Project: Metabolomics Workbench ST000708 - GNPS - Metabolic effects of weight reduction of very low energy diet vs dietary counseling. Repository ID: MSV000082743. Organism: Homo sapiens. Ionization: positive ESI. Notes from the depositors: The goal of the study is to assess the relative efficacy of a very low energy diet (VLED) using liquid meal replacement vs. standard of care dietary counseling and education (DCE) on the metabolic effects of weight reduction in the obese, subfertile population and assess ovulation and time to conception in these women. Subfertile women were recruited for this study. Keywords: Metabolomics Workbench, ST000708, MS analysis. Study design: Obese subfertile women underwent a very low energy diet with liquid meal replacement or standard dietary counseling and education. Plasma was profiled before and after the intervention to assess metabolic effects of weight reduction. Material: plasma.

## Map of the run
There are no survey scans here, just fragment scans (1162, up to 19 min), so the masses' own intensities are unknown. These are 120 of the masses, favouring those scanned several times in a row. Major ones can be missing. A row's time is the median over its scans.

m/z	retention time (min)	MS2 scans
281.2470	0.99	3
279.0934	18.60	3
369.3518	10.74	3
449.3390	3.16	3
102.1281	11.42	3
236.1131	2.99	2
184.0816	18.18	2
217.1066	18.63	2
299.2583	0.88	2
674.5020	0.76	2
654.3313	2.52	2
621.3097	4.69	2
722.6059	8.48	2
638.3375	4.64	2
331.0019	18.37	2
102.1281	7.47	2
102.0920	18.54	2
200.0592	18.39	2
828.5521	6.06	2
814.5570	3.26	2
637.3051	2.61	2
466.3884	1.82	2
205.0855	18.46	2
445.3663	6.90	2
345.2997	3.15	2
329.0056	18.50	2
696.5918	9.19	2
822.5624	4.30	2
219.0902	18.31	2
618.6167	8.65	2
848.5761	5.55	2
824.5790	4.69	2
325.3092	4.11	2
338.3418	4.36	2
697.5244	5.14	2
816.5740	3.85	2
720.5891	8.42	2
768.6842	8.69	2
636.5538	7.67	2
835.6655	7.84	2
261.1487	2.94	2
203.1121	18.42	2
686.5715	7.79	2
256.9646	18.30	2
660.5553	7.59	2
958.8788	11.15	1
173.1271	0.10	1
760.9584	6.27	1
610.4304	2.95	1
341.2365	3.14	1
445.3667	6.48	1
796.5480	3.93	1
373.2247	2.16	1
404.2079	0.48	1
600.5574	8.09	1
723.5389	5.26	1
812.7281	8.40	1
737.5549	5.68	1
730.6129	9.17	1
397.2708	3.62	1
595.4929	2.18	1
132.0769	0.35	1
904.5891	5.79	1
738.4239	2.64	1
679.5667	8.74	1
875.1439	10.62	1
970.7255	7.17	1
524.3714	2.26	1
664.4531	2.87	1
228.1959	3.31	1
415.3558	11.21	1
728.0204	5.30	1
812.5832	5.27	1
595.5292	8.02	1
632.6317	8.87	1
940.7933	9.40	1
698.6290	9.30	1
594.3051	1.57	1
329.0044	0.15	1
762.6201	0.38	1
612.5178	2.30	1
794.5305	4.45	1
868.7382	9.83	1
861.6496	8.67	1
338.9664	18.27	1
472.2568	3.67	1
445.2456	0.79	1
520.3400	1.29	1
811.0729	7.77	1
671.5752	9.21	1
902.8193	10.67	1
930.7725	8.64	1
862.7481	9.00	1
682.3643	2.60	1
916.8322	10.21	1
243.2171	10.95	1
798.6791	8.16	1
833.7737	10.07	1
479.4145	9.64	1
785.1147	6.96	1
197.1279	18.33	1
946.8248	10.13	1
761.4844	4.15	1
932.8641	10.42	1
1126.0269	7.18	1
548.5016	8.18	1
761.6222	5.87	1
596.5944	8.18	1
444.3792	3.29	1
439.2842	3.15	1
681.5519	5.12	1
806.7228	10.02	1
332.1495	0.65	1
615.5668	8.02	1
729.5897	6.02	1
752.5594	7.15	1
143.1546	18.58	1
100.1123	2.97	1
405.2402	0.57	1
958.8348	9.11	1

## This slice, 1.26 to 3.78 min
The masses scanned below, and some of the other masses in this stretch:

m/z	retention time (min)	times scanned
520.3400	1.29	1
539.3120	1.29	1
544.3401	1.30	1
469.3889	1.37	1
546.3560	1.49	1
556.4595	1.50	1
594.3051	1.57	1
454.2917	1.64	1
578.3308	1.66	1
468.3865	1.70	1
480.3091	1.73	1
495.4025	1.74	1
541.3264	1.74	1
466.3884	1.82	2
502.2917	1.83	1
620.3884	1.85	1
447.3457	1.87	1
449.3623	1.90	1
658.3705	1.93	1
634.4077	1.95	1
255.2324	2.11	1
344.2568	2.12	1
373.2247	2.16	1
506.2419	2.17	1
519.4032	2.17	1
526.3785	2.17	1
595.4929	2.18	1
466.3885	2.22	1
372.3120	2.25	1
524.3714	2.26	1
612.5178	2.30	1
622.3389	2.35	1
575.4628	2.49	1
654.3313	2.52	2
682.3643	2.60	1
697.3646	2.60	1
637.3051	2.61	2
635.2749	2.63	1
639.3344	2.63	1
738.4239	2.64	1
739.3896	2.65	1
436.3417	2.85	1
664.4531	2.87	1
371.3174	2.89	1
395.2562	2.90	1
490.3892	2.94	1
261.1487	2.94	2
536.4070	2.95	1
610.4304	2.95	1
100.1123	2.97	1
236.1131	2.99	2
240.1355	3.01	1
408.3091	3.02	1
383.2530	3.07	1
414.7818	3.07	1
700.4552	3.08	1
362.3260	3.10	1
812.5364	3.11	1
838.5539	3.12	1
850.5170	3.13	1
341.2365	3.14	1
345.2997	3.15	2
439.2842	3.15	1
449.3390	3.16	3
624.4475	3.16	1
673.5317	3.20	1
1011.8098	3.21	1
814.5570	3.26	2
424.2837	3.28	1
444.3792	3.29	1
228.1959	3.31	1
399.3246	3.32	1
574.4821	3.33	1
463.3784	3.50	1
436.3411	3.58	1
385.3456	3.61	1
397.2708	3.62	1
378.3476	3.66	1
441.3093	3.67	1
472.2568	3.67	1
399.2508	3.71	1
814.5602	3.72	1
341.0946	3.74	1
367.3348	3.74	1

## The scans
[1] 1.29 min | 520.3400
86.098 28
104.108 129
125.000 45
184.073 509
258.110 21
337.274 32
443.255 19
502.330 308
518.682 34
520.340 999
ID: Level 3: LPC 18:2 | C26H50NO7P | [M+H]+.
Fragment ions: 104.108 C5H14NO+; 125.000 C2H6O4P+; 184.073 C5H15NO4P+; 258.110 C8H21NO6P+; 337.274 C21H37O3+; 502.330 C26H49NO6P+; 520.340 C26H51NO7P+ (precursor)

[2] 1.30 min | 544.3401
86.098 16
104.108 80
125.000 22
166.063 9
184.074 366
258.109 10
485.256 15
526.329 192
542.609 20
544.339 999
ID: lysophosphatidylcholine; LPC 20:4; C28H50NO7P; [M+H]+.
Fragment ions: 104.108 C5H14NO+; 125.000 C2H6O4P+; 184.074 C5H15NO4P+; 526.329 C28H49NO6P+; 544.339 C28H51NO7P+ (precursor)

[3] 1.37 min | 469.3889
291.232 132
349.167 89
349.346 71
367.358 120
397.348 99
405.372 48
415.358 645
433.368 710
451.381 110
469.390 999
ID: C28H53O5+; most likely C28H52O5 as [M+H]+. No structure assigned.
Fragment ions: 349.346 C24H45O+; 367.358 C24H47O2+; 397.348 C28H45O+; 405.372 C27H49O2+; 415.358 C28H47O2+; 433.368 C28H49O3+; 451.381 C28H51O4+; 469.390 C28H53O5+ (precursor)

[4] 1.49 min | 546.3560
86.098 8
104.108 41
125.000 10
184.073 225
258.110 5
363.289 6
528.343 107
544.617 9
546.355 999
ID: Lipid: LPC 20:3 (C28H52NO7P, [M+H]+). Double-bond position and branching are not determined.
Fragment ions: 104.108 C5H14NO+; 125.000 C2H6O4P+; 184.073 C5H15NO4P+; 528.343 C28H51NO6P+; 546.355 C28H53NO7P+ (precursor)

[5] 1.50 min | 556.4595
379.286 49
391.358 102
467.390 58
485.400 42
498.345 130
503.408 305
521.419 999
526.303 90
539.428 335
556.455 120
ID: Ion formula probably C32H62NO6+.
Fragment ions: 391.358 C26H47O2+; 467.390 C32H51O2+; 485.400 C32H53O3+; 503.408 C32H55O4+; 521.419 C32H57O5+; 539.428 C32H59O6+; 556.455 C32H62NO6+ (precursor)
Possible structures for C32H58O6 [M+NH4]+ (probability): 13,20-dioxodotriacontanedioic acid, O=C(O)CCCCCCCCCCCC(=O)CCCCCCC(=O)CCCCCCCCCCCC(=O)O (34%); something else (66%)

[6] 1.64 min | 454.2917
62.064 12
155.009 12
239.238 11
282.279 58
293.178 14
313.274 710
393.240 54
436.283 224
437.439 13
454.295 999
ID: Lipid: LPE 16:0 (C21H44NO7P, [M+H]+). The spectrum gives chain length, not branching or attachment site.
Fragment ions: 282.279 C18H36NO+; 313.274 C19H37O3+; 393.240 C19H38O6P+; 436.283 C21H43NO6P+; 454.295 C21H45NO7P+ (precursor)

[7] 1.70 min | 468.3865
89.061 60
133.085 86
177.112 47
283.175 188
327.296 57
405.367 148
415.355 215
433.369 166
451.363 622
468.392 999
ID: Ion formula probably C24H54NO7+.
Fragment ions: 283.175 C12H27O7+; 451.363 C24H51O7+; 468.392 C24H54NO7+ (precursor)
Possible structures for C24H50O7 [M+NH4]+ (probability): Hexaethylene glycol monododecyl ether, CCCCCCCCCCCCOCCOCCOCCOCCOCCOCCO (40%); something else (60%)

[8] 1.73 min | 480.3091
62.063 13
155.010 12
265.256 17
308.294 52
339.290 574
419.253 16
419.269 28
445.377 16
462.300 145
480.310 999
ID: Level 3: LPE 18:1 | C23H46NO7P | [M+H]+.
Fragment ions: 308.294 C20H38NO+; 339.290 C21H39O3+; 462.300 C23H45NO6P+; 480.310 C23H47NO7P+ (precursor)

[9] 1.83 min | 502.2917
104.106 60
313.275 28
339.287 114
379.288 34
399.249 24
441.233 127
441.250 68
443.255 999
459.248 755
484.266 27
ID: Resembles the [M+Na]+ spectrum of LPE 18:0 (m/z 504.3061); the precursor differs by -H2. Ion C23H46NNaO7P+, neutral C23H46NO7P. The link is tentative.
Fragment ions: 104.106 C5H14NO+; 459.248 C21H41NaO7P+

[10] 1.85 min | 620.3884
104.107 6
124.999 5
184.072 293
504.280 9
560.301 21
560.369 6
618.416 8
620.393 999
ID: The ion is C31H59NO9P+.
Fragment ions: 184.072 C5H15NO4P+; 620.393 C31H59NO9P+ (precursor)

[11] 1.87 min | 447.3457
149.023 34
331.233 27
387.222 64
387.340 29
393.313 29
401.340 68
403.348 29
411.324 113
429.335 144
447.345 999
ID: The ion is C28H47O4+.
Fragment ions: 149.023 C8H5O3+; 393.313 C28H41O+; 401.340 C27H45O2+; 411.324 C28H43O2+; 429.335 C28H45O3+; 447.345 C28H47O4+ (precursor)
Possible structures for C28H46O4 [M+H]+ (probability): Ganocalidophin C, CC(CCC(C)C(C)(C)O)C1CCC2(O)C3=CC(=O)C4CC(O)CCC4(C)C3CCC12C (15%); 3,5,9-Trihydroxyergost-7-en-6-one, CC(C)C(C)CCC(C)C1CCC2C3=CC(=O)C4(O)CC(O)CCC4(C)C3(O)CCC21C (6%); CC(C)C(C)CCC(C)C1CCC2(O)C3=CC(=O)C4CC(O)C(O)CC4(C)C3CCC12C (4%); something else (75%)

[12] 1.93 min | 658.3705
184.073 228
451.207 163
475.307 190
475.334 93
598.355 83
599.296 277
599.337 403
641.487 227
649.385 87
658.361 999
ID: Ion formula probably C31H58NNaO10P+. This ion alone may not settle the call.
Fragment ions: 475.334 C29H48O3P+; 599.296 C28H49NaO10P+; 599.337 C31H52O9P+; 658.361 C31H58NNaO10P+ (precursor)

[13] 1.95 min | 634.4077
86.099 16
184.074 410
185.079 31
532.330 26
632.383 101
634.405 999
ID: Ion formula probably C32H61NO9P+.

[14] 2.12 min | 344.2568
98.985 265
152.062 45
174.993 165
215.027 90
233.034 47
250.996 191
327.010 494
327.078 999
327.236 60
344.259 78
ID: Ion formula probably C22H34NO2+. This scan alone may not settle the call. Some main peaks are unassigned, so the spectrum may be mixed.

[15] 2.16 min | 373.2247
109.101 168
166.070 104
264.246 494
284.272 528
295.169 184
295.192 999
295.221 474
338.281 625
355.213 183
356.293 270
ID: Precursor loses H2O to 355.213. Fragments with one fitting formula: 109.101 C8H13+. No confident formula. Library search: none.

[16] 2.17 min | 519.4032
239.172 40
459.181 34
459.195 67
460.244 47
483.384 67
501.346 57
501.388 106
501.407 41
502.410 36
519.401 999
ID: Ion formula probably C32H55O5+.

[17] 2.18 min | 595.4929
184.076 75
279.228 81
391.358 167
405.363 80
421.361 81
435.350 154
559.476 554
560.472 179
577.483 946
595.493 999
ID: Ion formula probably C36H67O6+. This scan alone may not settle the call.
Fragment ions: 391.358 C26H47O2+; 559.476 C36H63O4+; 577.483 C36H65O5+; 595.493 C36H67O6+ (precursor)

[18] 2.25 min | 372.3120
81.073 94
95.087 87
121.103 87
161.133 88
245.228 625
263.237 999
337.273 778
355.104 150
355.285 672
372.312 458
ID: [M+NH4]+ of MG 18:2, C21H38O4.
Fragment ions: 161.133 C12H17+; 245.228 C18H29+; 263.237 C18H31O+; 337.273 C21H37O3+; 355.285 C21H39O4+; 372.312 C21H42NO4+ (precursor)

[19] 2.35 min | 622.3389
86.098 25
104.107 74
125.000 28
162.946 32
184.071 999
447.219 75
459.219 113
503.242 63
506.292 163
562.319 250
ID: Precursor loses C2H4O2 to 562.319. Fragments with one fitting formula: 104.107 C5H14NO+. No confident formula. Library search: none.

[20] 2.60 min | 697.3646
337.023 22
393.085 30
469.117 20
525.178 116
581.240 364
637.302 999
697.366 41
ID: Candidate ion formulas, none certain: C32H57O16+ 0.40. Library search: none.

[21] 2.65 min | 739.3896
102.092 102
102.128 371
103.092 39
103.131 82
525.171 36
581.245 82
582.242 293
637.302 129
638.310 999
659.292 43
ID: Fragments with one fitting formula: 102.128 C6H16N+, 102.092 C5H12NO+. No confident formula. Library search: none.

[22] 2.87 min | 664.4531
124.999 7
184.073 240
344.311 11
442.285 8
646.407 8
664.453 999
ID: C34H67NO9P+; most likely C34H66NO9P as [M+H]+. No structure assigned.
Fragment ions: 184.073 C5H15NO4P+; 664.453 C34H67NO9P+ (precursor)

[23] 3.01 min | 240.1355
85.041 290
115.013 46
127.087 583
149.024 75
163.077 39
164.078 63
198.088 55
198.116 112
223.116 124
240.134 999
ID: Fragments with one fitting formula: 127.087 C6H11N2O+. No confident formula. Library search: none.

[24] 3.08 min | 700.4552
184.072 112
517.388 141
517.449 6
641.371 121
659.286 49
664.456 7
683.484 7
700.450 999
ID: Candidate ion formulas, none certain: C37H67NO9P+ 0.10. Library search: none.

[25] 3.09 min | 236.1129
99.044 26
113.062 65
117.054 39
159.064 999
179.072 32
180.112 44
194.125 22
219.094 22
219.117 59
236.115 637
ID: Candidate ion formulas, none certain: C9H18NO6+ 0.38. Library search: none.

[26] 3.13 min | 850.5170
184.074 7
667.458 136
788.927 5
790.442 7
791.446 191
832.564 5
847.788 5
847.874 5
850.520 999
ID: C44H78NNaO11P+; most likely C44H78NO11P as [M+Na]+. No structure assigned.
Fragment ions: 791.446 C41H69NaO11P+; 850.520 C44H78NNaO11P+ (precursor)
Possible structures for C44H78NO11P [M+Na]+ (probability): CCCCCC=CCC1C(=CC2OC2CCCC(=O)OC(COC(=O)CCCCCCCCCCCCCCC)COP(=O)([O-])OCC[N+](C)(C)C)C(=O)CC1O (25%); CCCCCC=CCC=CCCCCCCCC(=O)OCC(COP(=O)([O-])OCC[N+](C)(C)C)OC(=O)CC=CCC1C(O)CC(O)C1C=CC(O)CCCCC (7%); CCCCCC=CCC=CCCCCCCCC(=O)OC(COC(=O)CC=CCC1C(O)CC(O)C1C=CC(O)CCCCC)COP(=O)([O-])OCC[N+](C)(C)C (6%); something else (62%)

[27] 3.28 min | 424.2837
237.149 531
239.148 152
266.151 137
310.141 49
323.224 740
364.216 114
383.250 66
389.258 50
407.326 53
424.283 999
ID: Candidate ion formulas, none certain: C20H43NO6P+ 0.14. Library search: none.

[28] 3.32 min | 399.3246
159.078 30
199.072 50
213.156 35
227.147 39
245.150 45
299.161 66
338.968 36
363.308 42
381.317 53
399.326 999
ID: Ion formula probably C27H43O2+.

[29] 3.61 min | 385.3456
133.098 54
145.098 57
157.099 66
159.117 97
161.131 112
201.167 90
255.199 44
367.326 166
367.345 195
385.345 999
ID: C27H45O+; most likely C27H44O as [M+H]+. No structure assigned.

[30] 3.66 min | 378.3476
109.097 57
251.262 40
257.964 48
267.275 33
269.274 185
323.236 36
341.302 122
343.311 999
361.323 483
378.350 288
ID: Precursor loses NH3 to 361.323, H2O + NH3 to 343.311. Candidate ion formulas, none certain: C23H44N3O+ 0.91. If right, neutral C23H43N3O, [M+H]+. Assuming C23H44N3O+: fragments: 361.323 C23H41N2O+, 343.311 C23H39N2+. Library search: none.

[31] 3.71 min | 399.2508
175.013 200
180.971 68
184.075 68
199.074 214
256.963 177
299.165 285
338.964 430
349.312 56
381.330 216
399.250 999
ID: Ion formula probably C18H40O7P+.

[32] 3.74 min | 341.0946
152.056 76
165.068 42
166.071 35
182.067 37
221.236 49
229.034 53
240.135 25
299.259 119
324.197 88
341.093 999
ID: No confident formula. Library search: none.

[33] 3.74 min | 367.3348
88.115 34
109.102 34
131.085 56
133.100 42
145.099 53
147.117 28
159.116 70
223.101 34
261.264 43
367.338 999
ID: Ion formula probably C27H43+.

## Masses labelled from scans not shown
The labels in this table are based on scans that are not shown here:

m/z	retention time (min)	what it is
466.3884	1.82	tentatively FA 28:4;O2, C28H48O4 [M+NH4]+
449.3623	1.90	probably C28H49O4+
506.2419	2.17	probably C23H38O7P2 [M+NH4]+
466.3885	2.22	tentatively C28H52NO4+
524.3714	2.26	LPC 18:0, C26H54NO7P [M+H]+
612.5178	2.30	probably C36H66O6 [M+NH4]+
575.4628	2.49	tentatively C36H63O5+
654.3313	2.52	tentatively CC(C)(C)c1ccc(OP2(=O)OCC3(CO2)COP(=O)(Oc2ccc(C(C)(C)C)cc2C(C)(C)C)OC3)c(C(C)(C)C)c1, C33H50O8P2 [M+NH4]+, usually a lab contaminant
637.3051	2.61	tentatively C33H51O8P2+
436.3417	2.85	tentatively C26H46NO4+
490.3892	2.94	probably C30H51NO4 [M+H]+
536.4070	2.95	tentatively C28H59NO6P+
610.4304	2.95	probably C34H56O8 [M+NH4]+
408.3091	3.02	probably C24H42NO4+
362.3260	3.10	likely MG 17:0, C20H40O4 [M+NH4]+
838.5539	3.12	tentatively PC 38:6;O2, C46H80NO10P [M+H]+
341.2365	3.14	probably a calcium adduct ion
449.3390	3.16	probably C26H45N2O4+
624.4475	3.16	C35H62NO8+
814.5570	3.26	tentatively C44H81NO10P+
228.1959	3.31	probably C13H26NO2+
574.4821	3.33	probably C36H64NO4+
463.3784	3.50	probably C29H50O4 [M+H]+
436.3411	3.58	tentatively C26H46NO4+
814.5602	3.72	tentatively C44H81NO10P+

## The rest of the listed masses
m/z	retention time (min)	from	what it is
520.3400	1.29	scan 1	LPC 18:2, C26H50NO7P [M+H]+
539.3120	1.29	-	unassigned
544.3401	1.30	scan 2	LPC 20:4, C28H50NO7P [M+H]+
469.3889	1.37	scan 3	probably C28H52O5 [M+H]+
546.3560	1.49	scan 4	LPC 20:3, C28H52NO7P [M+H]+
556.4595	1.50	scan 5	tentatively C32H62NO6+
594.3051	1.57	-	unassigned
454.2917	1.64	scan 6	LPE 16:0, C21H44NO7P [M+H]+
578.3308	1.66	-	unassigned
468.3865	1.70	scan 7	tentatively C24H54NO7+
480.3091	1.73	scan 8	LPE 18:1, C23H46NO7P [M+H]+
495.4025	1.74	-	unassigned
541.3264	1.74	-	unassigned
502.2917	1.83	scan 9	probably C23H46NO7P [M+Na]+
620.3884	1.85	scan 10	C31H59NO9P+
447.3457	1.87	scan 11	C28H47O4+
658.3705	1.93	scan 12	tentatively C31H58NNaO10P+
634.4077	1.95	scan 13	tentatively C32H61NO9P+
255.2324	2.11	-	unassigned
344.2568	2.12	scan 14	tentatively C22H34NO2+ (the spectrum may be mixed)
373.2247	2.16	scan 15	unassigned
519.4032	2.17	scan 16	tentatively C32H55O5+
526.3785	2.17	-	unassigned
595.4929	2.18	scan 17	tentatively C36H67O6+
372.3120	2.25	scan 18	MG 18:2, C21H38O4 [M+NH4]+
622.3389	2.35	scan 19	unassigned
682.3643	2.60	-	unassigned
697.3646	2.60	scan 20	unassigned
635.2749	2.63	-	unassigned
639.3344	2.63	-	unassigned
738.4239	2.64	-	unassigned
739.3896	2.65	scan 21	unassigned
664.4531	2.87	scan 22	probably C34H66NO9P [M+H]+
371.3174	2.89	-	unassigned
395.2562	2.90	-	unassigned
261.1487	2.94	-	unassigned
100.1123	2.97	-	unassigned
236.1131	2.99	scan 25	unassigned
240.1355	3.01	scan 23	unassigned
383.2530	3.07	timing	probably [M+K]+ of the molecule that gives 362.3260 (likely MG 17:0)
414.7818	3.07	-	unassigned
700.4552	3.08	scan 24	unassigned
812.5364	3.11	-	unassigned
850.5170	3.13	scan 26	probably C44H78NO11P [M+Na]+
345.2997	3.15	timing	probably [M+H]+ of the molecule that gives 362.3260 (likely MG 17:0)
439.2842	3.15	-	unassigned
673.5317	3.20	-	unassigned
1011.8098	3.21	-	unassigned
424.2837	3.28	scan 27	unassigned
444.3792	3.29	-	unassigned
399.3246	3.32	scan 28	tentatively C27H43O2+
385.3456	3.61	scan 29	probably C27H44O [M+H]+
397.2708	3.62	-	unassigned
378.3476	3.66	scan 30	unassigned
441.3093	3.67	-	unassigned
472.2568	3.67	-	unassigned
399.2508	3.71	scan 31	tentatively C18H40O7P+
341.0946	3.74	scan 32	unassigned
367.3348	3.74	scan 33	tentatively C27H43+

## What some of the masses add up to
- At 3.10 min, 3 masses probably come from one molecule, likely MG 17:0 (C20H40O4): 362.3260 [M+NH4]+, 345.2997 [M+H]+ and 383.2530 [M+K]+.